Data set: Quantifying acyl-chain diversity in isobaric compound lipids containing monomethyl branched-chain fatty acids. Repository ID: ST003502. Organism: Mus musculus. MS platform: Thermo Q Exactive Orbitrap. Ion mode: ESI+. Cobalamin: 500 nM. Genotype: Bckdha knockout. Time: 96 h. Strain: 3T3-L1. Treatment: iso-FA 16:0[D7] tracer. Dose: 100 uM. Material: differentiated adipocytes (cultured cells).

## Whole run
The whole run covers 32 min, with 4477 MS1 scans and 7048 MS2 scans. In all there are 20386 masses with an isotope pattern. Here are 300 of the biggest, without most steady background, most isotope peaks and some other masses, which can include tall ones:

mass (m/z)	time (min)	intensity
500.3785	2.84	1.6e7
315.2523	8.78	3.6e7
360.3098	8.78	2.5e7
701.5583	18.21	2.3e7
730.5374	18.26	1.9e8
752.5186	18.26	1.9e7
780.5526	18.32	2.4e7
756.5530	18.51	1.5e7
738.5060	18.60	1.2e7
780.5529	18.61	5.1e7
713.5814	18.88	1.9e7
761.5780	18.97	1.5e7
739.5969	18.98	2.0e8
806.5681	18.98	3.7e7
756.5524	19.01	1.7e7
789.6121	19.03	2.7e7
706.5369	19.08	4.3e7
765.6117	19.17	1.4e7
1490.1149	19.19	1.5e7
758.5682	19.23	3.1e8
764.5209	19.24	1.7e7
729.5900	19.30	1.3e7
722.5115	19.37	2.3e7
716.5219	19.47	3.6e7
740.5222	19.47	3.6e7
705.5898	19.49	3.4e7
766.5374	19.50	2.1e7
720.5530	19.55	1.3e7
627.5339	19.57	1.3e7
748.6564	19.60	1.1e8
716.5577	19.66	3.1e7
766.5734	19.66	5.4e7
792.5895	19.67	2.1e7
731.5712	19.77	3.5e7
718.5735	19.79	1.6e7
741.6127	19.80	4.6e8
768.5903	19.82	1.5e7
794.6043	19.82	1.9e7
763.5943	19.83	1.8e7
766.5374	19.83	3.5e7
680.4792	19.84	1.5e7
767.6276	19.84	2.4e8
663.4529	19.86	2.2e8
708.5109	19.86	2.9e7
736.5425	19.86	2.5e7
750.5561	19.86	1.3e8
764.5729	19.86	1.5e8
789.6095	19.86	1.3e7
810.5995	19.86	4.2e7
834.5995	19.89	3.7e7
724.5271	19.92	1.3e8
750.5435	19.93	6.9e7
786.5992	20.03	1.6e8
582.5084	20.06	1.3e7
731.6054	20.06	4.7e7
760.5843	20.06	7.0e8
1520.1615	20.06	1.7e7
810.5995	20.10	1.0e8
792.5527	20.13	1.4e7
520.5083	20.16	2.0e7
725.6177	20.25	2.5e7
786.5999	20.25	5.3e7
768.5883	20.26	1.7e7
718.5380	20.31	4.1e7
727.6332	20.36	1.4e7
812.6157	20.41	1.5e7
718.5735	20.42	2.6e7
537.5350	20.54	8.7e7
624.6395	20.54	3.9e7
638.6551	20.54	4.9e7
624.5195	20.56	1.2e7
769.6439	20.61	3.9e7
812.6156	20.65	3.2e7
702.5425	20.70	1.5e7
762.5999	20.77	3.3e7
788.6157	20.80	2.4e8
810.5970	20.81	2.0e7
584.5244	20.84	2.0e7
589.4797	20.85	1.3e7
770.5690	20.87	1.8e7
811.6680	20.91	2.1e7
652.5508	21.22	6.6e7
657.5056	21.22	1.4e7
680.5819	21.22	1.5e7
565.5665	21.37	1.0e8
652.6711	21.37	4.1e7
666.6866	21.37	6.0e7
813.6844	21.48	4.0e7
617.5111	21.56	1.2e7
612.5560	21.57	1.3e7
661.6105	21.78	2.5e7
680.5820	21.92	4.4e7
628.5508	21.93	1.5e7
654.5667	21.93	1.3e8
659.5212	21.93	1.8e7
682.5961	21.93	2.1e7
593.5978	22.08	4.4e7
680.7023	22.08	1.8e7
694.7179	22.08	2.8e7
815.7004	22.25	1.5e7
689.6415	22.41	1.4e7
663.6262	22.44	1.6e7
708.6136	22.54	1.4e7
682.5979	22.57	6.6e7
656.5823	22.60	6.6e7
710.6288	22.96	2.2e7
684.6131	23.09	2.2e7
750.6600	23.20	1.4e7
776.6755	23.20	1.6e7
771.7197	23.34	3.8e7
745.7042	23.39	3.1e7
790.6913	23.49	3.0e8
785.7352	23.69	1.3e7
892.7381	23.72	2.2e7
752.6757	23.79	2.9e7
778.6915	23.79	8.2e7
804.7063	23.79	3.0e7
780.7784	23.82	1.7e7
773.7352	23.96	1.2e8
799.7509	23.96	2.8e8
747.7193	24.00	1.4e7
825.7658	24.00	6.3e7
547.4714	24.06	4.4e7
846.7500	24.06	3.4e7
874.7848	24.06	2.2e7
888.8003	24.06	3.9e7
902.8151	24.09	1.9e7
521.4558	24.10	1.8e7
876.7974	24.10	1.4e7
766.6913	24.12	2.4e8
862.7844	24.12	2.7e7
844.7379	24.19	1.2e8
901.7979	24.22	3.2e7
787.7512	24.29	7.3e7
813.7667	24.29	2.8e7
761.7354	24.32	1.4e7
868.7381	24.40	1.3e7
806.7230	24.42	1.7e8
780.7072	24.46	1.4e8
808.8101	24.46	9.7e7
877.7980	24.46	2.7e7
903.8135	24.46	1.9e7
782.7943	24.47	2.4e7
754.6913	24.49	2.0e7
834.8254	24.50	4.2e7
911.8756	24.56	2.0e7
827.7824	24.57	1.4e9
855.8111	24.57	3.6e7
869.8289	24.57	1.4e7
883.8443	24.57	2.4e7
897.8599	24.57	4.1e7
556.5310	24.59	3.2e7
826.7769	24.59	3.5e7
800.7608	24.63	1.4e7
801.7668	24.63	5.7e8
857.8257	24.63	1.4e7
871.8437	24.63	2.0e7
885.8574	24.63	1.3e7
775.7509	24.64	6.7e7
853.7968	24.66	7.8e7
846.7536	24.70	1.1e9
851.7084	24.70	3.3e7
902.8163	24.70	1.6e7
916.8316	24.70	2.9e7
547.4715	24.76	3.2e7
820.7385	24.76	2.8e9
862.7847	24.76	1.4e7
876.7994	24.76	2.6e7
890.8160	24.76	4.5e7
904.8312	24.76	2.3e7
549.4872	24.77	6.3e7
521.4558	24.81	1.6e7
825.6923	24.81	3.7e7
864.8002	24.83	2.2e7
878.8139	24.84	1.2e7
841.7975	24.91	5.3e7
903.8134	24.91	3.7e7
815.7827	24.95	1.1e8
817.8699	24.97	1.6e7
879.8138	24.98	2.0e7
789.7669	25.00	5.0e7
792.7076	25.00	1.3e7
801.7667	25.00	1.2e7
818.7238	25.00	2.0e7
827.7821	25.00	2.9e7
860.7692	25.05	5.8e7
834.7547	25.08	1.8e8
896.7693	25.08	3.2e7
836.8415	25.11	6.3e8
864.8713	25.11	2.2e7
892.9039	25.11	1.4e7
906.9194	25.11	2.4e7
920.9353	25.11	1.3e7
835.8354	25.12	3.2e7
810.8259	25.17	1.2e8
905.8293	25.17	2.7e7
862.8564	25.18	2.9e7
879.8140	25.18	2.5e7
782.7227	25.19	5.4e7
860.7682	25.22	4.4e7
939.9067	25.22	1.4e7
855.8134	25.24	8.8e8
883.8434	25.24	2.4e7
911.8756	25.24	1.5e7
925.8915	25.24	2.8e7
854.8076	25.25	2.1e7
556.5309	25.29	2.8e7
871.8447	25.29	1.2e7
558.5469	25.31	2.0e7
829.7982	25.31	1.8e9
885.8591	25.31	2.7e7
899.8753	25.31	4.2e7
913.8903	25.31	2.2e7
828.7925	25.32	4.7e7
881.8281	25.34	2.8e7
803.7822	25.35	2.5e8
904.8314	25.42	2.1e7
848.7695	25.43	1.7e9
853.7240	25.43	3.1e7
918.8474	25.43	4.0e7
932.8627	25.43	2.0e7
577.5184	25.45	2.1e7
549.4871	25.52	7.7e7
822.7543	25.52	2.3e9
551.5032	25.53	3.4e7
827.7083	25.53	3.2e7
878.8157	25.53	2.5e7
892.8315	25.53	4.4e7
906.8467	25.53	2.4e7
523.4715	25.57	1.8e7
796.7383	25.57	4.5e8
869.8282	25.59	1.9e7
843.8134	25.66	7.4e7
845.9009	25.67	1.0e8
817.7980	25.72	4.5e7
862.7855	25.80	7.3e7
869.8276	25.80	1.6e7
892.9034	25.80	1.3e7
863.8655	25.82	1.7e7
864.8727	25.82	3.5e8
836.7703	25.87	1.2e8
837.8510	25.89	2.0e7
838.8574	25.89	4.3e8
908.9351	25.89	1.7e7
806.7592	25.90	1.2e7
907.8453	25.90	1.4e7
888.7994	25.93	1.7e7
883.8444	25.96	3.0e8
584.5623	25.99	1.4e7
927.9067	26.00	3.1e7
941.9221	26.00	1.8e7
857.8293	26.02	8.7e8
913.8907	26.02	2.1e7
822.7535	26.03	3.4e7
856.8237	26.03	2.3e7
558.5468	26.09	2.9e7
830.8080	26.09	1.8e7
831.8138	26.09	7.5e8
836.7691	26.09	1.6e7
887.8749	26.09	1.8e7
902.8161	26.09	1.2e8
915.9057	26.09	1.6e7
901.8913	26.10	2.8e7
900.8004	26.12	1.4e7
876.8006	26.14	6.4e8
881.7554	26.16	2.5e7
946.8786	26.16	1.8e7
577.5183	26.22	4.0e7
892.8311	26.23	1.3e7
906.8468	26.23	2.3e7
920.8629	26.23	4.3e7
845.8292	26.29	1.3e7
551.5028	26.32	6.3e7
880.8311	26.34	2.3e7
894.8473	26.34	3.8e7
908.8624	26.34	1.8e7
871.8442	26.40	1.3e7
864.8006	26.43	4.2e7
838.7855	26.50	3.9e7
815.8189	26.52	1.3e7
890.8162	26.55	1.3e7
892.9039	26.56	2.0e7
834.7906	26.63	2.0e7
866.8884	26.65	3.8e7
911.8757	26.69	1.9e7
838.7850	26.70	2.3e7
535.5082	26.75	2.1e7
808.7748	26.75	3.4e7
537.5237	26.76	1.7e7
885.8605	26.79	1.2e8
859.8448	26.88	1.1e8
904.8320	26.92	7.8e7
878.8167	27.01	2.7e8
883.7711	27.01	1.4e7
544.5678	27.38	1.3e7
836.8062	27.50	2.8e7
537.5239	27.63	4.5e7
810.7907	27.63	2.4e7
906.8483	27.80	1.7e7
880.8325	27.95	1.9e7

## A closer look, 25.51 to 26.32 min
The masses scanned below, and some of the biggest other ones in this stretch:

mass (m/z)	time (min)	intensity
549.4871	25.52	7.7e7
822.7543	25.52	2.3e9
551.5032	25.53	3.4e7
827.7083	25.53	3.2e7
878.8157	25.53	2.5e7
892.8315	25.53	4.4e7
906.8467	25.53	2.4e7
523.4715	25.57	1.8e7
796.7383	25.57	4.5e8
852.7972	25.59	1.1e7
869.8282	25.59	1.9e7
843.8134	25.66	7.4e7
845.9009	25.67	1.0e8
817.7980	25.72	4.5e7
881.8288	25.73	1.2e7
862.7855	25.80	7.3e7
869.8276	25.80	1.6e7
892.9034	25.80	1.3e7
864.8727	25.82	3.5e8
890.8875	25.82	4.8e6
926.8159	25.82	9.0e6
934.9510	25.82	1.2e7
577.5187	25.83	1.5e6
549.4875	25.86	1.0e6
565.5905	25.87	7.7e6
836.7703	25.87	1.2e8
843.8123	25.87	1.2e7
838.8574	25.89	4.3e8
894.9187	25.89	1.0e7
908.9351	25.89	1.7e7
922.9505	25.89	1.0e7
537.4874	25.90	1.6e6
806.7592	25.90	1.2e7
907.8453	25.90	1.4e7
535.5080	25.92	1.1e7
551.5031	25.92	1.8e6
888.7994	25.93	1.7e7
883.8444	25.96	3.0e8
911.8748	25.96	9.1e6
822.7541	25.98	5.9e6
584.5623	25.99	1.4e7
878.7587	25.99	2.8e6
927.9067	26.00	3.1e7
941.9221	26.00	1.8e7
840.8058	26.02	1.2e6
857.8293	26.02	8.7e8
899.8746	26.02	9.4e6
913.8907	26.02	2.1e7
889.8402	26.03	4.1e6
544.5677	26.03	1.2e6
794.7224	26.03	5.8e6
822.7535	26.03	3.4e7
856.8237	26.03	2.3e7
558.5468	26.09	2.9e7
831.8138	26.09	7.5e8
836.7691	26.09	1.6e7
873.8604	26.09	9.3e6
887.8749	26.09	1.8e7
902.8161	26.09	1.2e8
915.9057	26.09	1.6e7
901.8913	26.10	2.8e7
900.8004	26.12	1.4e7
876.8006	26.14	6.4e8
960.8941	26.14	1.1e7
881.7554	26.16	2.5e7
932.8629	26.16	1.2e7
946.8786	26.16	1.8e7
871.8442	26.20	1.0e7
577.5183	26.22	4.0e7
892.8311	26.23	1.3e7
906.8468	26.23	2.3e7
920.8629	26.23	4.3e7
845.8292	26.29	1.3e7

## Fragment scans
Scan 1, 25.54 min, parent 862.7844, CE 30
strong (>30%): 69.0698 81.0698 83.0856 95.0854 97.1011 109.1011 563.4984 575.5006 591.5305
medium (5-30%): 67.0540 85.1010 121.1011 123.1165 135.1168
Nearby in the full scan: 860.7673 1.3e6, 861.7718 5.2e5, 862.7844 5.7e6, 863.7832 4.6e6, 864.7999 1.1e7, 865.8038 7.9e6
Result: Lipid: TG 51:2 (C54H100O6, [M+NH4]+).
Peak formulas, by exact mass: 575.5006: C37H67O4+ | 135.1168: C10H15+ | 123.1165: C9H15+ | 121.1011: C9H13+ | 109.1011: C8H13+ | 97.1011: C7H13+ | 95.0854: C7H11+ | 85.1010: C6H13+ | 83.0856: C6H11+ | 81.0698: C6H9+ | 69.0698: C5H9+ | 67.0540: C5H7+

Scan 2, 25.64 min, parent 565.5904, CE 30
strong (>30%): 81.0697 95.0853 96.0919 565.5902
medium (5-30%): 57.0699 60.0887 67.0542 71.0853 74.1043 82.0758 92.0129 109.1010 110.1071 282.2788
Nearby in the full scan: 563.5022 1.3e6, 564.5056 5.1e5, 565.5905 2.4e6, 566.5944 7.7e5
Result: By mass alone: 109.1010 C8H13+, 95.0853 C7H11+, 81.0697 C6H9+, 71.0853 C5H11+, 67.0542 C5H7+, 57.0699 C4H9+.

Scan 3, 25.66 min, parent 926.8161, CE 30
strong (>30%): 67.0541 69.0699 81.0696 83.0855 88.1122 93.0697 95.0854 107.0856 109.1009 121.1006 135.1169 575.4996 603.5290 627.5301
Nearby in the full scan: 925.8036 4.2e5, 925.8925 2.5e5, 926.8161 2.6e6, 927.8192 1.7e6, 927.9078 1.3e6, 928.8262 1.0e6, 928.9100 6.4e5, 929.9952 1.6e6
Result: Composition C59H108NO6+; not identified further.
Peak formulas, by exact mass: 135.1169: C10H15+ | 121.1006: C9H13+ | 109.1009: C8H13+ | 107.0856: C8H11+ | 95.0854: C7H11+ | 93.0697: C7H9+ | 83.0855: C6H11+ | 81.0696: C6H9+ | 69.0699: C5H9+ | 67.0541: C5H7+

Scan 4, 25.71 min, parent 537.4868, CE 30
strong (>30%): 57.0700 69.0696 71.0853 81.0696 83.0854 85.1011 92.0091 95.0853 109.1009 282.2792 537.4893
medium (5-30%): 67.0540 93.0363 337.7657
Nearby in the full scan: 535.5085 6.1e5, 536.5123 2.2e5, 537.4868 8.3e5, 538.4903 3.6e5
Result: Ion formula probably C34H65O4+.
Peak formulas, by exact mass: 537.4893: C34H65O4+ precursor | 109.1009: C8H13+ | 95.0853: C7H11+ | 85.1011: C6H13+ | 83.0854: C6H11+ | 81.0696: C6H9+ | 71.0853: C5H11+ | 69.0696: C5H9+ | 67.0540: C5H7+ | 57.0700: C4H9+

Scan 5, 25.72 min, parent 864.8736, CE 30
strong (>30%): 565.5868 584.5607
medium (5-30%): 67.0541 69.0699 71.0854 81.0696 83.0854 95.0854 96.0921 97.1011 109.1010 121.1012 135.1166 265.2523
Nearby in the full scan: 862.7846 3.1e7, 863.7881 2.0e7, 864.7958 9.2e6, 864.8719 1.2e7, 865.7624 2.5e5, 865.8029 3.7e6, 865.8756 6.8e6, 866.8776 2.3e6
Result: By mass alone: 135.1166 C10H15+, 121.1012 C9H13+, 109.1010 C8H13+, 97.1011 C7H13+, 95.0854 C7H11+, 83.0854 C6H11+, 81.0696 C6H9+, 71.0854 C5H11+, 69.0699 C5H9+, 67.0541 C5H7+.

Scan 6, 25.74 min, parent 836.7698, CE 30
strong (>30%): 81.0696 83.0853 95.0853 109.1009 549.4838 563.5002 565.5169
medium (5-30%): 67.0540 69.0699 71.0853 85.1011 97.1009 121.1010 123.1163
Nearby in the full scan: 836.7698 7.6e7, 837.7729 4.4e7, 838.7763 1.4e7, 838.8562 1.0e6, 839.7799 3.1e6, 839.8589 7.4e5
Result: [M+NH4]+ of TG 49:1, C52H98O6 (rule-based lipid annotation). Sum composition; the individual chains are not resolved.
Peak formulas, by exact mass: 565.5169: C36H69O4+ | 563.5002: C36H67O4+ | 123.1163: C9H15+ | 121.1010: C9H13+ | 109.1009: C8H13+ | 97.1009: C7H13+ | 95.0853: C7H11+ | 85.1011: C6H13+ | 83.0853: C6H11+ | 81.0696: C6H9+ | 71.0853: C5H11+ | 69.0699: C5H9+ | 67.0540: C5H7+

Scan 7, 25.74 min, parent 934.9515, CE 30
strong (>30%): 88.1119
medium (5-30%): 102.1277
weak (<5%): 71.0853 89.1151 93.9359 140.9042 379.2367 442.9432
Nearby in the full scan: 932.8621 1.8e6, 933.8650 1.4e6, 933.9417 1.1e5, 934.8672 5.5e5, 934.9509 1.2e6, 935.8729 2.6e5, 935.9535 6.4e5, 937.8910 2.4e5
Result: By mass alone: 102.1277 C6H16N+, 88.1119 C5H14N+.

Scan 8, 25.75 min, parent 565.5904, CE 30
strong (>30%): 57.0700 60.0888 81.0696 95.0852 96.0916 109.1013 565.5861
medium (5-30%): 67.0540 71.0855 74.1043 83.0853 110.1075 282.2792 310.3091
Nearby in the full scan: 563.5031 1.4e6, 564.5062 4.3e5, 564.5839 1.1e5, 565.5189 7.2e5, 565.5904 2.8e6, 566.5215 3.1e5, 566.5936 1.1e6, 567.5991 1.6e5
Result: By mass alone: 109.1013 C8H13+, 95.0852 C7H11+, 83.0853 C6H11+, 81.0696 C6H9+, 71.0855 C5H11+, 67.0540 C5H7+, 57.0700 C4H9+. Tentative formulas, best first: C38H77O2+, score 0.35.

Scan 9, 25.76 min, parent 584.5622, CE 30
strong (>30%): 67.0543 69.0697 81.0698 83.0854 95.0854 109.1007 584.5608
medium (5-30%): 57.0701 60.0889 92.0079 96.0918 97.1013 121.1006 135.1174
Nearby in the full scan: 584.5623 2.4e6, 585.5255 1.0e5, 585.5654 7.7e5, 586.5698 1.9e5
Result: By mass alone: 121.1006 C9H13+, 109.1007 C8H13+, 97.1013 C7H13+, 95.0854 C7H11+, 83.0854 C6H11+, 81.0698 C6H9+, 69.0697 C5H9+, 67.0543 C5H7+, 57.0701 C4H9+. Tentative formulas, best first: C36H74NO4+, score 0.49.

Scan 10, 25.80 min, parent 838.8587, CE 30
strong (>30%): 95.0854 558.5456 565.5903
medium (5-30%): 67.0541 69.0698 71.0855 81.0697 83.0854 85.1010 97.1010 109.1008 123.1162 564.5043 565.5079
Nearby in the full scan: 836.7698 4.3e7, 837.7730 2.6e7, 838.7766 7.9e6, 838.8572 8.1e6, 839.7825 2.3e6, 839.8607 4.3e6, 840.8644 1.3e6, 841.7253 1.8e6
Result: By mass alone: 123.1162 C9H15+, 109.1008 C8H13+, 97.1010 C7H13+, 95.0854 C7H11+, 85.1010 C6H13+, 83.0854 C6H11+, 81.0697 C6H9+, 71.0855 C5H11+, 69.0698 C5H9+, 67.0541 C5H7+.

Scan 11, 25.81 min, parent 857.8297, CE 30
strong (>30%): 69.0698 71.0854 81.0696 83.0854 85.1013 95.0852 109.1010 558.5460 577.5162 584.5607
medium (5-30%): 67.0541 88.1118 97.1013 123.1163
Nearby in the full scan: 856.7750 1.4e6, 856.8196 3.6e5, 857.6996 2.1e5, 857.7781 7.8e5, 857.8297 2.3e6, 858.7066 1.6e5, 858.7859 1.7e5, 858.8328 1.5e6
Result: By mass alone: 123.1163 C9H15+, 109.1010 C8H13+, 97.1013 C7H13+, 95.0852 C7H11+, 88.1118 C5H14N+, 85.1013 C6H13+, 83.0854 C6H11+, 81.0696 C6H9+, 71.0854 C5H11+, 69.0698 C5H9+, 67.0541 C5H7+.

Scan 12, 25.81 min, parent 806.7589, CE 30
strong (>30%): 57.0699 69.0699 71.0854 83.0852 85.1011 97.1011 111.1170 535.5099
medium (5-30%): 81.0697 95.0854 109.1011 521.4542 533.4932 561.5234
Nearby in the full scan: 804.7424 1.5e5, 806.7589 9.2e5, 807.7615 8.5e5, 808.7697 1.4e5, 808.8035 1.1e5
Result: Ion C51H100NO5+, likely [M+NH4]+ of C51H96O5; structure open.
Peak formulas, by exact mass: 561.5234: C37H69O3+ | 533.4932: C35H65O3+ | 521.4542: C33H61O4+ | 111.1170: C8H15+ | 109.1011: C8H13+ | 97.1011: C7H13+ | 95.0854: C7H11+ | 85.1011: C6H13+ | 83.0852: C6H11+ | 81.0697: C6H9+ | 71.0854: C5H11+ | 69.0699: C5H9+ | 57.0699: C4H9+

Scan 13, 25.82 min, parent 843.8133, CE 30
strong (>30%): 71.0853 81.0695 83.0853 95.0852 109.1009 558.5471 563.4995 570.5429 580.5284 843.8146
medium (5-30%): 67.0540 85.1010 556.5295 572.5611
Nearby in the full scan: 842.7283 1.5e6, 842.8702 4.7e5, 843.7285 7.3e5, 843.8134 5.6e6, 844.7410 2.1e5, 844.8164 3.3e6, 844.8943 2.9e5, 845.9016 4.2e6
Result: By mass alone: 109.1009 C8H13+, 95.0852 C7H11+, 85.1010 C6H13+, 83.0853 C6H11+, 81.0695 C6H9+, 71.0853 C5H11+, 67.0540 C5H7+.

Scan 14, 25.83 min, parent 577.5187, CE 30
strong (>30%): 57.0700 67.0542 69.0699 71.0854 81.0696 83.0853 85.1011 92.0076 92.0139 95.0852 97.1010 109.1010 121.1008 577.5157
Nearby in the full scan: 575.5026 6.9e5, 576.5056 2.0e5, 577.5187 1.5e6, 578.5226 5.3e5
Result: Composition C37H69O4+; not identified further.
Peak formulas, by exact mass: 577.5157: C37H69O4+ precursor | 121.1008: C9H13+ | 109.1010: C8H13+ | 97.1010: C7H13+ | 95.0852: C7H11+ | 85.1011: C6H13+ | 83.0853: C6H11+ | 81.0696: C6H9+ | 71.0854: C5H11+ | 69.0699: C5H9+ | 67.0542: C5H7+ | 57.0700: C4H9+

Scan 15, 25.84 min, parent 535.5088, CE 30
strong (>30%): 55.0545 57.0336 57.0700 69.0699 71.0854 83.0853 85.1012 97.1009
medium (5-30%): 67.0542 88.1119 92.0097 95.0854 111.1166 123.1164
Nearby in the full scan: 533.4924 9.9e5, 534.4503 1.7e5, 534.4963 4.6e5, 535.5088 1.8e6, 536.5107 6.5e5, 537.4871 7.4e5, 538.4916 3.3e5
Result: By mass alone: 123.1164 C9H15+, 111.1166 C8H15+, 97.1009 C7H13+, 95.0854 C7H11+, 88.1119 C5H14N+, 85.1012 C6H13+, 83.0853 C6H11+, 71.0854 C5H11+, 69.0699 C5H9+, 67.0542 C5H7+, 57.0700 C4H9+, 57.0336 C3H5O+, 55.0545 C4H7+.

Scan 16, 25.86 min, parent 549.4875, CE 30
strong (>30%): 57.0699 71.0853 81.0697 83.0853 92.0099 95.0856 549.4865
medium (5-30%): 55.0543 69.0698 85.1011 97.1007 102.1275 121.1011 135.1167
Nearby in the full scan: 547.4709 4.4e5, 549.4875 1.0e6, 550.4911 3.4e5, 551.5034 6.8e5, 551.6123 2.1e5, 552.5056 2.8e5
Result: Ion C35H65O4+, likely [M+H-H2O]+ of C35H66O5; structure open. This scan alone may not settle the call.
Peak formulas, by exact mass: 549.4865: C35H65O4+ precursor | 135.1167: C10H15+ | 121.1011: C9H13+ | 97.1007: C7H13+ | 95.0856: C7H11+ | 85.1011: C6H13+ | 83.0853: C6H11+ | 81.0697: C6H9+ | 71.0853: C5H11+ | 69.0698: C5H9+ | 57.0699: C4H9+ | 55.0543: C4H7+

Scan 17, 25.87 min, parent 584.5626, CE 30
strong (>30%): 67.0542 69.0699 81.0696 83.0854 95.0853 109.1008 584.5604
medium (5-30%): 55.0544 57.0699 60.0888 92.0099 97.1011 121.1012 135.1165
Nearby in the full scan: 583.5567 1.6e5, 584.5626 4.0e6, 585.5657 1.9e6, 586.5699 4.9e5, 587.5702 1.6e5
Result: By mass alone: 135.1165 C10H15+, 121.1012 C9H13+, 109.1008 C8H13+, 97.1011 C7H13+, 95.0853 C7H11+, 83.0854 C6H11+, 81.0696 C6H9+, 69.0699 C5H9+, 67.0542 C5H7+, 57.0699 C4H9+, 55.0544 C4H7+. Tentative formulas, best first: C36H74NO4+, score 0.37.

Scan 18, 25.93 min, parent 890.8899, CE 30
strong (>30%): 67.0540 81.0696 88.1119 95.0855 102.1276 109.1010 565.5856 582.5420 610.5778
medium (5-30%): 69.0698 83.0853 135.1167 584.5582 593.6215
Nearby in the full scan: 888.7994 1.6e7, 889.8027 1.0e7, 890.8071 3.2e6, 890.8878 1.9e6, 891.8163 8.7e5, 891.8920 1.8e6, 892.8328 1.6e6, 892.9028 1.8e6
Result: By mass alone: 135.1167 C10H15+, 109.1010 C8H13+, 102.1276 C6H16N+, 95.0855 C7H11+, 88.1119 C5H14N+, 83.0853 C6H11+, 81.0696 C6H9+, 69.0698 C5H9+, 67.0540 C5H7+. The spectrum may be mixed.

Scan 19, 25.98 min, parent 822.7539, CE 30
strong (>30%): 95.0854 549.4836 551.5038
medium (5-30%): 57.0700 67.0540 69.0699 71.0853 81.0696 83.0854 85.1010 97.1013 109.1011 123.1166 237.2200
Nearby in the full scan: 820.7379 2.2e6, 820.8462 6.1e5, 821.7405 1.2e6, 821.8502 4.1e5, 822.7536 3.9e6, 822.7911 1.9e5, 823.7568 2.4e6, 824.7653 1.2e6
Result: [M+NH4]+ of TG 48:1, C51H96O6 (rule-based lipid annotation). Sum composition; the individual chains are not resolved.
Peak formulas, by exact mass: 551.5038: C35H67O4+ | 237.2200: C16H29O+ | 123.1166: C9H15+ | 109.1011: C8H13+ | 97.1013: C7H13+ | 95.0854: C7H11+ | 85.1010: C6H13+ | 83.0854: C6H11+ | 81.0696: C6H9+ | 71.0853: C5H11+ | 69.0699: C5H9+ | 67.0540: C5H7+ | 57.0700: C4H9+

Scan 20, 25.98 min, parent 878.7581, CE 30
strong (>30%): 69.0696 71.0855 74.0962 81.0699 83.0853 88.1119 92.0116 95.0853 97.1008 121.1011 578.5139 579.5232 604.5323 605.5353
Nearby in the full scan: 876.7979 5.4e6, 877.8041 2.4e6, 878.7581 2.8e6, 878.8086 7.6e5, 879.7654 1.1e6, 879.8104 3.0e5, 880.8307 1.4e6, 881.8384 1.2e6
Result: By mass alone: 121.1011 C9H13+, 97.1008 C7H13+, 95.0853 C7H11+, 88.1119 C5H14N+, 83.0853 C6H11+, 81.0699 C6H9+, 74.0962 C4H12N+, 71.0855 C5H11+, 69.0696 C5H9+.

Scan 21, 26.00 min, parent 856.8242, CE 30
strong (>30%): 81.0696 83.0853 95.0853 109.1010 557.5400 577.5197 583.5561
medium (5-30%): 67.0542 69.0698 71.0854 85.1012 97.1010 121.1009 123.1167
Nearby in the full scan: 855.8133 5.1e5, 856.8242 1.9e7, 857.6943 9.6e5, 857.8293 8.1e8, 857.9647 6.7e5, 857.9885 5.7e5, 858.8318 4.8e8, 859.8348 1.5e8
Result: By mass alone: 123.1167 C9H15+, 121.1009 C9H13+, 109.1010 C8H13+, 97.1010 C7H13+, 95.0853 C7H11+, 85.1012 C6H13+, 83.0853 C6H11+, 81.0696 C6H9+, 71.0854 C5H11+, 69.0698 C5H9+, 67.0542 C5H7+.

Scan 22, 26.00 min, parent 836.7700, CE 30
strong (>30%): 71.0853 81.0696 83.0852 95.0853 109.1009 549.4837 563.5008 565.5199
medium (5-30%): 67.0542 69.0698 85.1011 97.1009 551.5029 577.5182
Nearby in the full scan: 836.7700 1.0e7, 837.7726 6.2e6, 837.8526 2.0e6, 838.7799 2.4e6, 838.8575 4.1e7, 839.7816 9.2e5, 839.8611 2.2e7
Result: Composition C52H102NO6+; not identified further.
Peak formulas, by exact mass: 577.5182: C37H69O4+ | 565.5199: C36H69O4+ | 563.5008: C36H67O4+ | 551.5029: C35H67O4+ | 109.1009: C8H13+ | 97.1009: C7H13+ | 95.0853: C7H11+ | 85.1011: C6H13+ | 83.0852: C6H11+ | 81.0696: C6H9+ | 71.0853: C5H11+ | 69.0698: C5H9+ | 67.0542: C5H7+

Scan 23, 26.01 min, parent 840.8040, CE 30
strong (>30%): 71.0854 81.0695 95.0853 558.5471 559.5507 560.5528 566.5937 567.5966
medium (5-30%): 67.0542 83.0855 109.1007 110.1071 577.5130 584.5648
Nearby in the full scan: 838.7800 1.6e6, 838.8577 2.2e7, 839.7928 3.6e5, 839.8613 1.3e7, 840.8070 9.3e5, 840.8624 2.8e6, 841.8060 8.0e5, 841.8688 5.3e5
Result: By mass alone: 109.1007 C8H13+, 95.0853 C7H11+, 83.0855 C6H11+, 81.0695 C6H9+, 71.0854 C5H11+, 67.0542 C5H7+. The spectrum may be mixed.

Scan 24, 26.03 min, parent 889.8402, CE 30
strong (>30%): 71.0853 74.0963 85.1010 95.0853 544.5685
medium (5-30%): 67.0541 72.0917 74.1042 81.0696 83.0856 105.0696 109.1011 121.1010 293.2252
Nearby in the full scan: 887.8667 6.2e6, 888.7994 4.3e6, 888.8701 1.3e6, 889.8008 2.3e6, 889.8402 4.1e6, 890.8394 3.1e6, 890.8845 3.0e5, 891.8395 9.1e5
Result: By mass alone: 121.1010 C9H13+, 109.1011 C8H13+, 105.0696 C8H9+, 95.0853 C7H11+, 85.1010 C6H13+, 83.0856 C6H11+, 81.0696 C6H9+, 74.0963 C4H12N+, 71.0853 C5H11+, 67.0541 C5H7+.

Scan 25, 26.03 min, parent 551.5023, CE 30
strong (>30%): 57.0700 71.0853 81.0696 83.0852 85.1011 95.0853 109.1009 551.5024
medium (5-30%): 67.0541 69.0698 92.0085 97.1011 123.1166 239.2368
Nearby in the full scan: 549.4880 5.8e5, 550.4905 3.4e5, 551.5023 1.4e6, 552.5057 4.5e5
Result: Composition C35H67O4+; not identified further. Likely class: Glycerolipids.
Peak formulas, by exact mass: 551.5024: C35H67O4+ precursor | 239.2368: C16H31O+ | 123.1166: C9H15+ | 109.1009: C8H13+ | 97.1011: C7H13+ | 95.0853: C7H11+ | 85.1011: C6H13+ | 83.0852: C6H11+ | 81.0696: C6H9+ | 71.0853: C5H11+ | 69.0698: C5H9+ | 67.0541: C5H7+ | 57.0700: C4H9+

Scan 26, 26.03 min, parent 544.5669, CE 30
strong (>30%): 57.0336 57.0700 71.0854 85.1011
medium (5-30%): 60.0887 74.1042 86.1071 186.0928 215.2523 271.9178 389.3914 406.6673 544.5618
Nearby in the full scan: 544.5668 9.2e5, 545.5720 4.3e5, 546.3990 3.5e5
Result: By mass alone: 85.1011 C6H13+, 71.0854 C5H11+, 57.0700 C4H9+, 57.0336 C3H5O+.

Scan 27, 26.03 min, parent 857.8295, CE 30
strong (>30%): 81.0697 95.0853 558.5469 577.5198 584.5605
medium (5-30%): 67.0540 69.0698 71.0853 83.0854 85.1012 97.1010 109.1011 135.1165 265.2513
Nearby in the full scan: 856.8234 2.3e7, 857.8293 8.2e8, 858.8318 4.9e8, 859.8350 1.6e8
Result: By mass alone: 135.1165 C10H15+, 109.1011 C8H13+, 97.1010 C7H13+, 95.0853 C7H11+, 85.1012 C6H13+, 83.0854 C6H11+, 81.0697 C6H9+, 71.0853 C5H11+, 69.0698 C5H9+, 67.0540 C5H7+.

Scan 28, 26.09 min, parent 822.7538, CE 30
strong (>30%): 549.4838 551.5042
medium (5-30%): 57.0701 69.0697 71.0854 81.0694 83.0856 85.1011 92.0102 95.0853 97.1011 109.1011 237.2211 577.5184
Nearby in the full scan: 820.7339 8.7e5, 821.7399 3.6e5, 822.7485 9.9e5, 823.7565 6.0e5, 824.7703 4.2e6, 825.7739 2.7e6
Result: [M+NH4]+ of TG 48:1, C51H96O6 (rule-based lipid annotation). Only the total of carbons and double bonds is known.
Peak formulas, by exact mass: 577.5184: C37H69O4+ | 551.5042: C35H67O4+ | 237.2211: C16H29O+ | 109.1011: C8H13+ | 97.1011: C7H13+ | 95.0853: C7H11+ | 85.1011: C6H13+ | 83.0856: C6H11+ | 81.0694: C6H9+ | 71.0854: C5H11+ | 69.0697: C5H9+ | 57.0701: C4H9+

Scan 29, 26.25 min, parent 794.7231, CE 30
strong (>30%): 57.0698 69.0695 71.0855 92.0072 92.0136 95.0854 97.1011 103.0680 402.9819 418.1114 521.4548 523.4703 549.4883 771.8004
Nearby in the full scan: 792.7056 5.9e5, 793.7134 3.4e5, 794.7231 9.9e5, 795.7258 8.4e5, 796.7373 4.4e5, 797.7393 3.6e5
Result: Ion formula probably C49H96NO6+.
Peak formulas, by exact mass: 549.4883: C35H65O4+ | 523.4703: C33H63O4+ | 521.4548: C33H61O4+ | 97.1011: C7H13+ | 95.0854: C7H11+ | 71.0855: C5H11+ | 69.0695: C5H9+ | 57.0698: C4H9+

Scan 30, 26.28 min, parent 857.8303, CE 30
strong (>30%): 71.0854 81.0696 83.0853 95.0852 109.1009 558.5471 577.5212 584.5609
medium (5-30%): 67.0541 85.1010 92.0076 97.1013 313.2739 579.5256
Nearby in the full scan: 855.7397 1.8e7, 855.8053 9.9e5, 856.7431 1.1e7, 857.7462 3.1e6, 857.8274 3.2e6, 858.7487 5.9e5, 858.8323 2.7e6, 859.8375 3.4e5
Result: By mass alone: 109.1009 C8H13+, 97.1013 C7H13+, 95.0852 C7H11+, 85.1010 C6H13+, 83.0853 C6H11+, 81.0696 C6H9+, 71.0854 C5H11+, 67.0541 C5H7+.

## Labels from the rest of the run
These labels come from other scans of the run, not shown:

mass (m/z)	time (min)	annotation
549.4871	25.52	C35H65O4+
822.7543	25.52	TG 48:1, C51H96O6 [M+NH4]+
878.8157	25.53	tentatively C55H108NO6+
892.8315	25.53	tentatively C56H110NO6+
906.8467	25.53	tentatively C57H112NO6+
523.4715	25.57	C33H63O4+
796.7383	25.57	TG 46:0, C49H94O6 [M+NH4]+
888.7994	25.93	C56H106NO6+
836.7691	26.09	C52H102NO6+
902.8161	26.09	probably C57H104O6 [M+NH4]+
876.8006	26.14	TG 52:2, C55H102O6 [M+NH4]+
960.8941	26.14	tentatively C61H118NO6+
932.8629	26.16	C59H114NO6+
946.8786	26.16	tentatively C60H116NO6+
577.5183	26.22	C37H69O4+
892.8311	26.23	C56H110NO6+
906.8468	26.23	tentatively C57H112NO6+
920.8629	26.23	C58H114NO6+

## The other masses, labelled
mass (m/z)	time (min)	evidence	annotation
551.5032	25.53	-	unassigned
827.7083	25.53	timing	probably [M+Na]+ of the molecule that gives 822.7543 (TG 48:1)
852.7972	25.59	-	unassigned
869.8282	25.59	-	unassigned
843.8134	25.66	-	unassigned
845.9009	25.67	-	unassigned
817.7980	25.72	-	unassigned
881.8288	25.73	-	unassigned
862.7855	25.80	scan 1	TG 51:2, C54H100O6 [M+NH4]+
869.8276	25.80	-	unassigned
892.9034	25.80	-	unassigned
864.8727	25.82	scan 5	unassigned
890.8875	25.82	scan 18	unassigned
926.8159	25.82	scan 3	C59H108NO6+
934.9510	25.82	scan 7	unassigned
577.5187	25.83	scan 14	C37H69O4+
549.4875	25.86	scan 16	probably C35H66O5 [M+H-H2O]+
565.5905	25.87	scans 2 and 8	unassigned
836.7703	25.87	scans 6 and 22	TG 49:1, C52H98O6 [M+NH4]+
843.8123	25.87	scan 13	unassigned
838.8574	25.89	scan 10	unassigned
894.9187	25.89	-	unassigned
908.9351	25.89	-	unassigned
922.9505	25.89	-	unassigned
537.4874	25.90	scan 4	tentatively C34H65O4+
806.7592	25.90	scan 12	probably C51H96O5 [M+NH4]+
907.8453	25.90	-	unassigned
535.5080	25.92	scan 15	unassigned
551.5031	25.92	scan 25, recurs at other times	C35H67O4+ (perhaps background, or a peak's tail)
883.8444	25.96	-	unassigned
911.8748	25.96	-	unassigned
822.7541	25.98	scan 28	TG 48:1, C51H96O6 [M+NH4]+
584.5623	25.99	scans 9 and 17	unassigned
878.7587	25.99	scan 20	unassigned
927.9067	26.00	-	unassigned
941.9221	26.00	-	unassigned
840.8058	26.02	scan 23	unassigned
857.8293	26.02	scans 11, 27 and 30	unassigned
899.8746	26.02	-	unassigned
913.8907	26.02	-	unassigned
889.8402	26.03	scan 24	unassigned
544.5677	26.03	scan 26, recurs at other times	unassigned (perhaps background, or a peak's tail)
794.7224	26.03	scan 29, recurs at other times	tentatively C49H96NO6+ (perhaps background, or a peak's tail)
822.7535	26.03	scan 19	TG 48:1, C51H96O6 [M+NH4]+
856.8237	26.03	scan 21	unassigned
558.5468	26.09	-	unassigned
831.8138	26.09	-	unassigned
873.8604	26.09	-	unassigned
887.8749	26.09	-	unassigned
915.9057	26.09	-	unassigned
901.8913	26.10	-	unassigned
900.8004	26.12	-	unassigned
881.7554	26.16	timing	probably [M+Na]+ of the molecule that gives 876.8006 (TG 52:2)
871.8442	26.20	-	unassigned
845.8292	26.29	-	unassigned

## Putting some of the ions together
- At 25.52 min, 2 masses probably come from one molecule, TG 48:1 (C51H96O6): 822.7543 [M+NH4]+ and 827.7083 [M+Na]+.
- At 26.14 min, 2 masses probably come from one molecule, TG 52:2 (C55H102O6): 876.8006 [M+NH4]+ and 881.7554 [M+Na]+.